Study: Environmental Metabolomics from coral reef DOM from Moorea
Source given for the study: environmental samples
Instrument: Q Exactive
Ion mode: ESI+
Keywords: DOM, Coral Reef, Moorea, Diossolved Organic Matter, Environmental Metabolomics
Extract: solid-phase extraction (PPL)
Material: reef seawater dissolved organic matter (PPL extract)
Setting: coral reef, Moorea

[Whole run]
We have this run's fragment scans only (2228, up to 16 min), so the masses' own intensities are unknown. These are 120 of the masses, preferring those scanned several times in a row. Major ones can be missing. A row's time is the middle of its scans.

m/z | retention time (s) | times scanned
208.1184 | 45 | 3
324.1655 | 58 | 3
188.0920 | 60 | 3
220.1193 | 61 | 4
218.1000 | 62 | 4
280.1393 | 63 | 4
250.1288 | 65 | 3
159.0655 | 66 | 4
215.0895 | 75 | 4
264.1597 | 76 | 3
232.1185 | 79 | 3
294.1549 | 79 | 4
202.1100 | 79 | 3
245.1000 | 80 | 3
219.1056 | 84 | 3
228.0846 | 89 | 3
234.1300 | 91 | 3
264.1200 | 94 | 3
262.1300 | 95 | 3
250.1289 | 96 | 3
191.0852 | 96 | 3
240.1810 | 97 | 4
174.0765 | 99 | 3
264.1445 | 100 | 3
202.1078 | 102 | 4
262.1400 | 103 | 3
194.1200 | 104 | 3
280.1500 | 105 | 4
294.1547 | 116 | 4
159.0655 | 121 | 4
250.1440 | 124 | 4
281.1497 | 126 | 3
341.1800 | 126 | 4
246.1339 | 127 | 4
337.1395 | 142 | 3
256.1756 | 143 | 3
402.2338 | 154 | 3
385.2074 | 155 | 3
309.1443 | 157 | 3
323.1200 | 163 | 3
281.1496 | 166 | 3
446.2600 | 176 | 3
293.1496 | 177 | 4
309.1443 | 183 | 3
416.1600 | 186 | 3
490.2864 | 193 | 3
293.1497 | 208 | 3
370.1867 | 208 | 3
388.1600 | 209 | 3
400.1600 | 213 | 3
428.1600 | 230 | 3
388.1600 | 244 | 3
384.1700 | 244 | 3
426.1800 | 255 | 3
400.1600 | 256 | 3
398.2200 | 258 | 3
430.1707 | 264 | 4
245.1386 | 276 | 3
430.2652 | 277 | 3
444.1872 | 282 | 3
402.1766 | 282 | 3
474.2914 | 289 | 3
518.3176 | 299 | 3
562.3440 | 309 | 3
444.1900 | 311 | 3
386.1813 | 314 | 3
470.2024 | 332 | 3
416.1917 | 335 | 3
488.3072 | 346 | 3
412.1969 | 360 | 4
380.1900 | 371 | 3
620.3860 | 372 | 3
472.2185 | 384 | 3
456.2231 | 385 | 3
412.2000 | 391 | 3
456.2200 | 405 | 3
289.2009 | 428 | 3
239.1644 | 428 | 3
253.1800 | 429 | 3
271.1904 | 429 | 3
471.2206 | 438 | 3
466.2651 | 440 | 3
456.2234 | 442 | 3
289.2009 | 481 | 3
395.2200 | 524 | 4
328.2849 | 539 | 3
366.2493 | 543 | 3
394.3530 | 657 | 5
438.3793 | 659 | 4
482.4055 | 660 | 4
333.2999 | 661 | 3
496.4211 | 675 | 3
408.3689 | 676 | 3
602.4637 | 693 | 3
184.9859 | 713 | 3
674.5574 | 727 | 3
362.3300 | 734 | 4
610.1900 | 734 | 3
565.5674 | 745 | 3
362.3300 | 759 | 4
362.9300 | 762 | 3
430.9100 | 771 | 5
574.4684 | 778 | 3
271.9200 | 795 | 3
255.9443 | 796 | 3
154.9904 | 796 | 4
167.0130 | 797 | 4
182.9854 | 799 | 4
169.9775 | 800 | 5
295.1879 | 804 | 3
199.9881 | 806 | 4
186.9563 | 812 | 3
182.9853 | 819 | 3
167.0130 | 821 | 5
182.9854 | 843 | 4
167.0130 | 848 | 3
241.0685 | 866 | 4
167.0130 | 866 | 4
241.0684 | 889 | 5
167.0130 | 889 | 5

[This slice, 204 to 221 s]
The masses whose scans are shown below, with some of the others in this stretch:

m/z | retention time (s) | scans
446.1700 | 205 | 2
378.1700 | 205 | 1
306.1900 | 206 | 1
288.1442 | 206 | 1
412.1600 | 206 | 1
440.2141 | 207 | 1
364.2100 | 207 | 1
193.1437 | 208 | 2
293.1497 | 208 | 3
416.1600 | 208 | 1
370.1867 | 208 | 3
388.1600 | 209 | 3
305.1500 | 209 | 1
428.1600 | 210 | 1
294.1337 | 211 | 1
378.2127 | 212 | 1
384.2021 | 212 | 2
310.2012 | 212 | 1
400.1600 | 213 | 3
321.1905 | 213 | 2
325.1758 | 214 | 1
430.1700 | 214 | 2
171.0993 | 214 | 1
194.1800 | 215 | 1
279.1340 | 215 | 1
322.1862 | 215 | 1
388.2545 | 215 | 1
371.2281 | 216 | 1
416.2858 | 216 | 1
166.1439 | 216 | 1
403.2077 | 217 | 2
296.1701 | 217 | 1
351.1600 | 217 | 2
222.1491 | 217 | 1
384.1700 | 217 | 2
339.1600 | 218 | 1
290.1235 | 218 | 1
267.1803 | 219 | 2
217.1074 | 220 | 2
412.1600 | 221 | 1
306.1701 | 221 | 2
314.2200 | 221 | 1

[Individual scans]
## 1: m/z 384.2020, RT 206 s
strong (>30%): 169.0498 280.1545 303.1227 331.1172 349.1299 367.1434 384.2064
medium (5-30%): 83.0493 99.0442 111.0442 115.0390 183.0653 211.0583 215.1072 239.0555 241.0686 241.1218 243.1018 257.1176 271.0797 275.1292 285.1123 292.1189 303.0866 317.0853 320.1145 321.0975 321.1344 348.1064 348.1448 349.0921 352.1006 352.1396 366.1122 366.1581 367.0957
Small ions: 169.0498 C8H9O4+, 115.0390 C5H7O3+, 111.0442 C6H7O2+, 99.0442 C5H7O2+, 83.0493 C5H7O+.

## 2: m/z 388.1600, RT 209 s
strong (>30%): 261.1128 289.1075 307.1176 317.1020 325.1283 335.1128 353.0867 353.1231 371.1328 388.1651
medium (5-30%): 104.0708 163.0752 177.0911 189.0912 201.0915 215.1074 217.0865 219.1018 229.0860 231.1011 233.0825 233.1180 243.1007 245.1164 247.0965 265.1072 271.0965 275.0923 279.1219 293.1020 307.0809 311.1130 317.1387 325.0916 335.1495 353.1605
C17H26NO9+; most likely C17H22O9 as [M+NH4]+. No structure assigned. Class: Prenol lipids.
Peak formulas, by exact mass: m/z 388.1651 C17H26NO9+ (precursor); m/z 371.1328 C17H23O9+ (NH3 lost); m/z 353.1231 C17H21O8+ (H2O + NH3 lost); m/z 335.1128 C17H19O7+ (2 H2O + NH3 lost); m/z 325.1283 C16H21O7+ (CH5NO2 lost); m/z 325.0916 C15H17O8+; m/z 317.1020 C17H17O6+; m/z 311.1130 C15H19O7+ (C2H7NO2 lost); m/z 307.1176 C16H19O6+; m/z 307.0809 C15H15O7+; m/z 293.1020 C15H17O6+; m/z 289.1075 C16H17O5+; m/z 279.1219 C15H19O5+ (C2H7NO4 lost); m/z 275.0923 C15H15O5+; m/z 271.0965 C16H15O4+; m/z 265.1072 C14H17O5+ (C3H9NO4 lost); m/z 261.1128 C15H17O4+; m/z 247.0965 C14H15O4+; m/z 233.1180 C14H17O3+ (C3H9NO6 lost); m/z 231.1011 C14H15O3+; m/z 229.0860 C14H13O3+; m/z 219.1018 C13H15O3+ (C4H11NO6 lost); m/z 215.1074 C14H15O2+; m/z 201.0915 C13H13O2+; m/z 189.0912 C12H13O2+ (C5H13NO7 lost); m/z 177.0911 C11H13O2+; m/z 163.0752 C10H11O2+

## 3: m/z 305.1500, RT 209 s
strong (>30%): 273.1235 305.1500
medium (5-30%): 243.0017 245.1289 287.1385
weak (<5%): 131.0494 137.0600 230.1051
Composition C16H21N2O4+; not identified further.
Peak formulas, by exact mass: m/z 305.1500 C16H21N2O4+ (precursor); m/z 287.1385 C16H19N2O3+ (H2O lost); m/z 273.1235 C15H17N2O3+ (CH4O lost); m/z 245.1289 C14H17N2O2+ (C2H4O2 lost); m/z 137.0600 C8H9O2+ (C8H12N2O2 lost); m/z 131.0494 C9H7O+ (C7H14N2O3 lost)

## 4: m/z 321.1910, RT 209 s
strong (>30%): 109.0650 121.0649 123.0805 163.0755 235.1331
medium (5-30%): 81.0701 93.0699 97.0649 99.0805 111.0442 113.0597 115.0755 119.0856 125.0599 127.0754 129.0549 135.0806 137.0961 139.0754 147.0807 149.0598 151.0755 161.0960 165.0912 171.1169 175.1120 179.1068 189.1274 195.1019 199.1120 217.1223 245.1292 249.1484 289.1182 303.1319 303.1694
Tentative formulas, best first: C15H29O7+, score 0.65. The first would be C15H28O7 as [M+H]+. Under C15H29O7+: assigned product ions: 249.1484 C15H21O3+, 235.1331 C14H19O3+, 217.1223 C14H17O2+, 189.1274 C13H17O+, 175.1120 C12H15O+, 171.1169 C13H15+, 165.0912 C10H13O2+, 163.0755 C10H11O2+, 161.0960 C11H13O+, 151.0755 C9H11O2+, 149.0598 C9H9O2+, 147.0807 C10H11O+, 139.0754 C8H11O2+, 137.0961 C9H13O+, 135.0806 C9H11O+, 129.0549 C6H9O3+, 127.0754 C7H11O2+, 125.0599 C7H9O2+, 123.0805 C8H11O+, 121.0649 C8H9O+, 119.0856 C9H11+, 115.0755 C6H11O2+, 113.0597 C6H9O2+, 111.0442 C6H7O2+, 109.0650 C7H9O+, 99.0805 C6H11O+, 97.0649 C6H9O+, 93.0699 C7H9+, 81.0701 C6H9+.

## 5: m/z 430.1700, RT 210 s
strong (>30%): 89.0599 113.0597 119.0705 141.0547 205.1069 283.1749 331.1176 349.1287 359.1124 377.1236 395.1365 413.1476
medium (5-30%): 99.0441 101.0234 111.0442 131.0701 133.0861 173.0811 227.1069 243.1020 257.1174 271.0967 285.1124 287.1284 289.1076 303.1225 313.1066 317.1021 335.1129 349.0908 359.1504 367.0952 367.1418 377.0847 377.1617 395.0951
Best ion formula, uncertain: C19H28NO10+.
Peak formulas, by exact mass: m/z 377.1236 C19H21O8+ (2 H2O + NH3 lost); m/z 359.1124 C19H19O7+; m/z 349.1287 C18H21O7+; m/z 349.0908 C17H17O8+; m/z 335.1129 C17H19O7+; m/z 331.1176 C18H19O6+; m/z 317.1021 C17H17O6+; m/z 313.1066 C18H17O5+; m/z 303.1225 C17H19O5+; m/z 289.1076 C16H17O5+; m/z 287.1284 C17H19O4+; m/z 285.1124 C17H17O4+; m/z 271.0967 C16H15O4+; m/z 257.1174 C16H17O3+; m/z 227.1069 C15H15O2+; m/z 205.1069 C9H17O5+; m/z 173.0811 C8H13O4+; m/z 141.0547 C7H9O3+; m/z 133.0861 C6H13O3+; m/z 131.0701 C6H11O3+; m/z 119.0705 C5H11O3+; m/z 113.0597 C6H9O2+; m/z 111.0442 C6H7O2+; m/z 101.0234 C4H5O3+; m/z 99.0441 C5H7O2+; m/z 89.0599 C4H9O2+

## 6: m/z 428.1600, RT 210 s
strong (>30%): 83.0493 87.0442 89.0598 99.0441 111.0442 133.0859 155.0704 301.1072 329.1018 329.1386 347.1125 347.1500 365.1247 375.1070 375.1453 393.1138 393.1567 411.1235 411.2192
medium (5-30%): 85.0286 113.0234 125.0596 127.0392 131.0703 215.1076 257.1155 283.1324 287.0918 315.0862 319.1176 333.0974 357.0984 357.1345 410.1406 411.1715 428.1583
Reads as metal adduct ion. This scan alone may not settle the call.

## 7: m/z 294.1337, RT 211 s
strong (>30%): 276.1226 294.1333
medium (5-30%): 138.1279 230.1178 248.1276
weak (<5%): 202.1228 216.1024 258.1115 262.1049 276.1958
C15H20NO5+; most likely C15H19NO5 as [M+H]+. No structure assigned.
Peak formulas, by exact mass: m/z 294.1333 C15H20NO5+ (precursor); m/z 276.1226 C15H18NO4+ (H2O lost); m/z 248.1276 C14H18NO3+ (CH2O2 lost); m/z 230.1178 C14H16NO2+ (CH2O2 + H2O lost); m/z 202.1228 C13H16NO+ (C2H4O4 lost); m/z 138.1279 C9H16N+ (C6H4O5 lost)

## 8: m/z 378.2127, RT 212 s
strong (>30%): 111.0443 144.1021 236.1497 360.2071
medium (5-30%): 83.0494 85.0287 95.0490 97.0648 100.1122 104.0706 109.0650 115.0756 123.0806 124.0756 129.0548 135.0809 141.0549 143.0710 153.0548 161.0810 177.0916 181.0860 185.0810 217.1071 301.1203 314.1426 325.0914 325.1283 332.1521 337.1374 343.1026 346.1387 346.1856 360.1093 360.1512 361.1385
Neutral losses: CH4O to 346.1856. Small ions: 161.0810 C7H13O4+, 153.0548 C8H9O3+, 144.1021 C7H14NO2+, 143.0710 C7H11O3+, 141.0549 C7H9O3+, 135.0809 C9H11O+, 129.0548 C6H9O3+, 124.0756 C7H10NO+, 123.0806 C8H11O+, 115.0756 C6H11O2+, 111.0443 C6H7O2+, 109.0650 C7H9O+, 104.0706 C4H10NO2+, 100.1122 C6H14N+, 97.0648 C6H9O+, 95.0490 C6H7O+, 85.0287 C4H5O2+, 83.0494 C5H7O+. Tentative formulas, best first: C17H32NO8+, score 0.35.

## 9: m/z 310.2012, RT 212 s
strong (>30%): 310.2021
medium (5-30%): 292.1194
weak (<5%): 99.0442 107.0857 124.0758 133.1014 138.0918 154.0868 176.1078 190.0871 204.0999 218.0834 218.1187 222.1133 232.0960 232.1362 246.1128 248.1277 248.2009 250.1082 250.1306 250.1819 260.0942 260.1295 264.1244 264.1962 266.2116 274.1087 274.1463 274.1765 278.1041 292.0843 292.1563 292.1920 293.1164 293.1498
Best ion formula, uncertain: C17H28NO4+. This ion alone may not settle the call.

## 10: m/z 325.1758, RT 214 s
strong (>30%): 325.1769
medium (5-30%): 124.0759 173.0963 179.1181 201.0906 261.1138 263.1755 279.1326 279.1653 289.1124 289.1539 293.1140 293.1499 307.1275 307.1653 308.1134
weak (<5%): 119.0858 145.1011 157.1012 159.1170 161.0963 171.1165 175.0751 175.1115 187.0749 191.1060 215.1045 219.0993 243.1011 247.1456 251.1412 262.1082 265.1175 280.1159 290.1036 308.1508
Reads as calcium adduct ion (CaC10H29N4O5+).

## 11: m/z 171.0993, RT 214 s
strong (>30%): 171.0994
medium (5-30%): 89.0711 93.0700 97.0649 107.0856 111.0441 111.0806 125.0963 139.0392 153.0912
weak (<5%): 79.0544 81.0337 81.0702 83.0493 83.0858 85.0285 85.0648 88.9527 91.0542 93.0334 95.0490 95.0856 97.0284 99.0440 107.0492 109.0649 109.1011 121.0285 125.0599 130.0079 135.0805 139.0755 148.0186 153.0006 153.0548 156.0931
Composition C7H16NaO3+; not identified further. This ion alone may not settle the call.

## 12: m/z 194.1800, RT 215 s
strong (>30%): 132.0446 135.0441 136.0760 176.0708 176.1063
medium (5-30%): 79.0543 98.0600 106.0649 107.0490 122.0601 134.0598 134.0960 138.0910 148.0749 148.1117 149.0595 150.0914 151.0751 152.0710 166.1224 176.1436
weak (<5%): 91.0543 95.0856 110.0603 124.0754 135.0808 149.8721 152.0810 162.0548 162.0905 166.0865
No confident match or formula.

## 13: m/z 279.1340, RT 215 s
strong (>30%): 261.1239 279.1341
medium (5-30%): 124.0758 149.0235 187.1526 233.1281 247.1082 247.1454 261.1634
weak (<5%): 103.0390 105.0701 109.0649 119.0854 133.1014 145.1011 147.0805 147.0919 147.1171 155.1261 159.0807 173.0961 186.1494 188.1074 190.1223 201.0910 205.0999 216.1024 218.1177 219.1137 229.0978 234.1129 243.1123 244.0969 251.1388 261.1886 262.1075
Composition C14H19N2O4+; not identified further.
Peak formulas, by exact mass: m/z 279.1341 C14H19N2O4+ (precursor); m/z 262.1075 C14H16NO4+ (NH3 lost); m/z 261.1239 C14H17N2O3+ (H2O lost); m/z 251.1388 C13H19N2O3+ (CO lost); m/z 247.1082 C13H15N2O3+ (CH4O lost); m/z 244.0969 C14H14NO3+ (H2O + NH3 lost); m/z 243.1123 C14H15N2O2+ (2 H2O lost); m/z 234.1129 C13H16NO3+ (CH3NO lost); m/z 233.1281 C13H17N2O2+ (CH2O2 lost); m/z 229.0978 C13H13N2O2+; m/z 219.1137 C12H15N2O2+ (C2H4O2 lost); m/z 218.1177 C13H16NO2+ (CH3NO2 lost); m/z 216.1024 C13H14NO2+ (CH5NO2 lost); m/z 201.0910 C13H13O2+ (CH6N2O2 lost); m/z 190.1223 C12H16NO+ (C2H3NO3 lost); m/z 188.1074 C12H14NO+ (C2H5NO3 lost); m/z 173.0961 C12H13O+ (C2H6N2O3 lost); m/z 159.0807 C11H11O+ (C3H8N2O3 lost); m/z 149.0235 C8H5O3+ (C6H14N2O lost); m/z 147.1171 C11H15+ (C3H4N2O4 lost); m/z 147.0919 C9H11N2+ (C5H8O4 lost); m/z 147.0805 C10H11O+ (C4H8N2O3 lost); m/z 145.1011 C11H13+ (C3H6N2O4 lost); m/z 133.1014 C10H13+ (C4H6N2O4 lost); m/z 124.0758 C7H10NO+ (C7H9NO3 lost); m/z 119.0854 C9H11+ (C5H8N2O4 lost); m/z 109.0649 C7H9O+ (C7H10N2O3 lost); m/z 105.0701 C8H9+ (C6H10N2O4 lost); m/z 103.0390 C4H7O3+ (C10H12N2O lost)

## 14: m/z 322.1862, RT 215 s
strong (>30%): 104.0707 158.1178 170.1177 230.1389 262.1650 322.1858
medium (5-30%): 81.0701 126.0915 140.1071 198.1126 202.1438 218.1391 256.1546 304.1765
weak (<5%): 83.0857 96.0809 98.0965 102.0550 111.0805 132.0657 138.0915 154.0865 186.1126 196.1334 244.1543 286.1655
Composition C14H28NO7+; not identified further. Class: Carboxylic acids and derivatives.
Peak formulas, by exact mass: m/z 322.1858 C14H28NO7+ (precursor); m/z 304.1765 C14H26NO6+ (H2O lost); m/z 262.1650 C12H24NO5+ (C2H4O2 lost); m/z 256.1546 C13H22NO4+; m/z 230.1389 C11H20NO4+ (C3H8O3 lost); m/z 218.1391 C10H20NO4+ (C4H8O3 lost); m/z 202.1438 C10H20NO3+ (C4H8O4 lost); m/z 196.1334 C11H18NO2+; m/z 186.1126 C9H16NO3+ (C5H12O4 lost); m/z 170.1177 C9H16NO2+ (C5H12O5 lost); m/z 158.1178 C8H16NO2+ (C6H12O5 lost); m/z 140.1071 C8H14NO+ (C6H14O6 lost); m/z 138.0915 C8H12NO+; m/z 126.0915 C7H12NO+ (C7H16O6 lost); m/z 111.0805 C7H11O+; m/z 104.0707 C4H10NO2+; m/z 102.0550 C4H8NO2+; m/z 98.0965 C6H12N+; m/z 83.0857 C6H11+; m/z 81.0701 C6H9+

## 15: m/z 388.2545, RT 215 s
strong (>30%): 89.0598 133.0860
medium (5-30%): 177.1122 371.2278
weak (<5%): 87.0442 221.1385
Best structure, with high confidence: Octaethylene glycol, OCCOCCOCCOCCOCCOCCOCCOCCO (C16H34O9, [M+NH4]+).
Peak formulas, by exact mass: m/z 371.2278 C16H35O9+ (NH3 lost); m/z 177.1122 C8H17O4+ from *CCOCCOCCOCCO; m/z 133.0860 C6H13O3+ from *CCOCCOCCO; m/z 89.0598 C4H9O2+ from *CCOCCO
Chance of each structure for C16H34O9 [M+NH4]+: Octaethylene glycol, OCCOCCOCCOCCOCCOCCOCCOCCO (0.91); none of these (0.09)

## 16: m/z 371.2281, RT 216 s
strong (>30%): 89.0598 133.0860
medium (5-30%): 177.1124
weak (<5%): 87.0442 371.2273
Comes out with scan 15, and together they fit one molecule, C16H34O9, as [M+NH4]+ there and [M+H]+ here. Best structure, with high confidence: Octaethylene glycol, OCCOCCOCCOCCOCCOCCOCCOCCO (C16H34O9, [M+H]+).
Peak formulas, by exact mass: m/z 371.2273 C16H35O9+ (precursor); m/z 177.1124 C8H17O4+ from *CCOCCOCCOCCO; m/z 133.0860 C6H13O3+ from *CCOCCOCCO; m/z 89.0598 C4H9O2+ from *CCOCCO
Chance of each structure for C16H34O9 [M+H]+: Octaethylene glycol, OCCOCCOCCOCCOCCOCCOCCOCCO (0.92); none of these (0.08)

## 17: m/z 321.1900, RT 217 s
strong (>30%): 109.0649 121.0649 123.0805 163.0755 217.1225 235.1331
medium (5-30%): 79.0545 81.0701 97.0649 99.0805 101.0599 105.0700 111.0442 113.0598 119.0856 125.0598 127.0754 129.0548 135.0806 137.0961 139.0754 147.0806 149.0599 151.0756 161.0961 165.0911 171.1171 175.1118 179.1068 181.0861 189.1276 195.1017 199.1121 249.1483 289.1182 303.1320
Small ions: 171.1171 C13H15+, 151.0756 C9H11O2+, 137.0961 C9H13O+, 135.0806 C9H11O+, 129.0548 C6H9O3+, 127.0754 C7H11O2+, 125.0598 C7H9O2+, 123.0805 C8H11O+, 121.0649 C8H9O+, 119.0856 C9H11+, 113.0598 C6H9O2+, 111.0442 C6H7O2+, 109.0649 C7H9O+, 105.0700 C8H9+, 101.0599 C5H9O2+, 99.0805 C6H11O+, 97.0649 C6H9O+, 81.0701 C6H9+, 79.0545 C6H7+. Tentative formulas, best first: C15H29O7+, score 0.30.

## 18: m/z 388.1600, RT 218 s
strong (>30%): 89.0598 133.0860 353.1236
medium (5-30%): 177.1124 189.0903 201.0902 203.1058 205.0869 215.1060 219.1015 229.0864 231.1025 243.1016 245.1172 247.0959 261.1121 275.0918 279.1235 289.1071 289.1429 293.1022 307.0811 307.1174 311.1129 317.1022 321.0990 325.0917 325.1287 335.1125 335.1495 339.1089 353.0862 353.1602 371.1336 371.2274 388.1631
C17H26NO9+; most likely C17H22O9 as [M+NH4]+. No structure assigned.
Peak formulas, by exact mass: m/z 388.1631 C17H26NO9+ (precursor); m/z 371.1336 C17H23O9+ (NH3 lost); m/z 353.1236 C17H21O8+ (H2O + NH3 lost); m/z 339.1089 C16H19O8+; m/z 335.1125 C17H19O7+ (2 H2O + NH3 lost); m/z 325.1287 C16H21O7+ (CH5NO2 lost); m/z 325.0917 C15H17O8+; m/z 317.1022 C17H17O6+; m/z 311.1129 C15H19O7+ (C2H7NO2 lost); m/z 307.1174 C16H19O6+; m/z 307.0811 C15H15O7+; m/z 293.1022 C15H17O6+; m/z 289.1071 C16H17O5+; m/z 279.1235 C15H19O5+ (C2H7NO4 lost); m/z 275.0918 C15H15O5+; m/z 261.1121 C15H17O4+; m/z 247.0959 C14H15O4+; m/z 245.1172 C15H17O3+; m/z 243.1016 C15H15O3+; m/z 231.1025 C14H15O3+; m/z 229.0864 C14H13O3+; m/z 219.1015 C13H15O3+ (C4H11NO6 lost); m/z 215.1060 C14H15O2+; m/z 205.0869 C12H13O3+ (C5H13NO6 lost); m/z 189.0903 C12H13O2+ (C5H13NO7 lost); m/z 177.1124 C8H17O4+; m/z 133.0860 C6H13O3+; m/z 89.0598 C4H9O2+

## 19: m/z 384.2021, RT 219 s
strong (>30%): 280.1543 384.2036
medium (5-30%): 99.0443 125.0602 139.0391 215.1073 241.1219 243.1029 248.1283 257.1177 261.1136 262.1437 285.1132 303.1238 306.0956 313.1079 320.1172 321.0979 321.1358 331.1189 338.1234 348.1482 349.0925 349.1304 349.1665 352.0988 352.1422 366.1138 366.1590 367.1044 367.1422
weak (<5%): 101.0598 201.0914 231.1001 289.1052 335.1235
Small ions: 139.0391 C7H7O3+, 125.0602 C7H9O2+, 101.0598 C5H9O2+, 99.0443 C5H7O2+.

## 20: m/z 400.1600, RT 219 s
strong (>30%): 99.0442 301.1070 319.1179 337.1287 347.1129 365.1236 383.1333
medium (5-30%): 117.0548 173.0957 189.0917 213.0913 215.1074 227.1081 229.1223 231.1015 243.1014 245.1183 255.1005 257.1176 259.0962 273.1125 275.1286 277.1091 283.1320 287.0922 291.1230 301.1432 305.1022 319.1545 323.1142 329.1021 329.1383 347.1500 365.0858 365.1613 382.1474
C18H26NO9+; most likely C18H22O9 as [M+NH4]+. No structure assigned.
Peak formulas, by exact mass: m/z 383.1333 C18H23O9+ (NH3 lost); m/z 365.1236 C18H21O8+ (H2O + NH3 lost); m/z 347.1129 C18H19O7+ (2 H2O + NH3 lost); m/z 337.1287 C17H21O7+ (CH5NO2 lost); m/z 329.1021 C18H17O6+; m/z 319.1179 C17H19O6+; m/z 305.1022 C16H17O6+; m/z 301.1070 C17H17O5+; m/z 291.1230 C16H19O5+ (C2H7NO4 lost); m/z 287.0922 C16H15O5+; m/z 275.1286 C16H19O4+ (C2H7NO5 lost); m/z 273.1125 C16H17O4+; m/z 259.0962 C15H15O4+; m/z 257.1176 C16H17O3+; m/z 245.1183 C15H17O3+ (C3H9NO6 lost); m/z 243.1014 C15H15O3+; m/z 231.1015 C14H15O3+ (C4H11NO6 lost); m/z 229.1223 C15H17O2+ (C3H9NO7 lost); m/z 215.1074 C14H15O2+ (C4H11NO7 lost); m/z 213.0913 C14H13O2+; m/z 189.0917 C12H13O2+; m/z 173.0957 C12H13O+; m/z 117.0548 C5H9O3+; m/z 99.0442 C5H7O2+

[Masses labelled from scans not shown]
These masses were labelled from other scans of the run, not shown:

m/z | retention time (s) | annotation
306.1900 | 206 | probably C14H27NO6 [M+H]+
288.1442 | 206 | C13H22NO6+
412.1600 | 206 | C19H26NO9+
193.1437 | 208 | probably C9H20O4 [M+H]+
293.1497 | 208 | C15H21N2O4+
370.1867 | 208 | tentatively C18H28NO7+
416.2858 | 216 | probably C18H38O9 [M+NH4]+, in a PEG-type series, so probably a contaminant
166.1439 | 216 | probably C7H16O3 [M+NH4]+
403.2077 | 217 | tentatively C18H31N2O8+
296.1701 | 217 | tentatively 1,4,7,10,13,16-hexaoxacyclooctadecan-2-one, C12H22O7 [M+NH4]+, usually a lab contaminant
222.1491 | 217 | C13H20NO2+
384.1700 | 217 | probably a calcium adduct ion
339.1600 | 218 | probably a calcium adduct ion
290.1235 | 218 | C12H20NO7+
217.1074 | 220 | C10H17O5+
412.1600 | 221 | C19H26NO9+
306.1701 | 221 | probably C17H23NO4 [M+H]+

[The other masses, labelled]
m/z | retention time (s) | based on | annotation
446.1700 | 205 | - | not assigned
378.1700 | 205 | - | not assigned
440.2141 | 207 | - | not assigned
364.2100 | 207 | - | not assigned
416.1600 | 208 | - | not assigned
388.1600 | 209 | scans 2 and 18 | probably C17H22O9 [M+NH4]+
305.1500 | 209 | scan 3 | C16H21N2O4+
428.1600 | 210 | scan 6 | probably a metal adduct ion
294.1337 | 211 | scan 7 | probably C15H19NO5 [M+H]+
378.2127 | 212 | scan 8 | not assigned
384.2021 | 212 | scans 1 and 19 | not assigned
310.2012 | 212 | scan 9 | tentatively C17H28NO4+
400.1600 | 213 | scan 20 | probably C18H22O9 [M+NH4]+
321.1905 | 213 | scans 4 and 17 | not assigned
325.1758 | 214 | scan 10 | probably a calcium adduct ion
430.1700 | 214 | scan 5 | tentatively C19H28NO10+
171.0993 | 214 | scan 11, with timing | probably [M+Na]+ of the molecule that gives 166.1439 (C7H16O3)
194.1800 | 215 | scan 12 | not assigned
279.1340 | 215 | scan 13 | C14H19N2O4+
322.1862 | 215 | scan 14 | C14H28NO7+
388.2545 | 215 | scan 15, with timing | probably [M+NH4]+ of the molecule that gives 371.2281 (Octaethylene glycol), usually a lab contaminant
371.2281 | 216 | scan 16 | Octaethylene glycol, C16H34O9 [M+H]+, usually a lab contaminant
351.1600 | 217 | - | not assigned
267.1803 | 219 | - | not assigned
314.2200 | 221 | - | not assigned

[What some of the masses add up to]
- At 216 s, 2 masses probably come from one molecule, Octaethylene glycol (C16H34O9), usually a lab contaminant: 371.2281 [M+H]+ and 388.2545 [M+NH4]+.
- At 216 s, 2 masses probably come from one molecule, C7H16O3: 166.1439 [M+NH4]+ and 171.0993 [M+Na]+.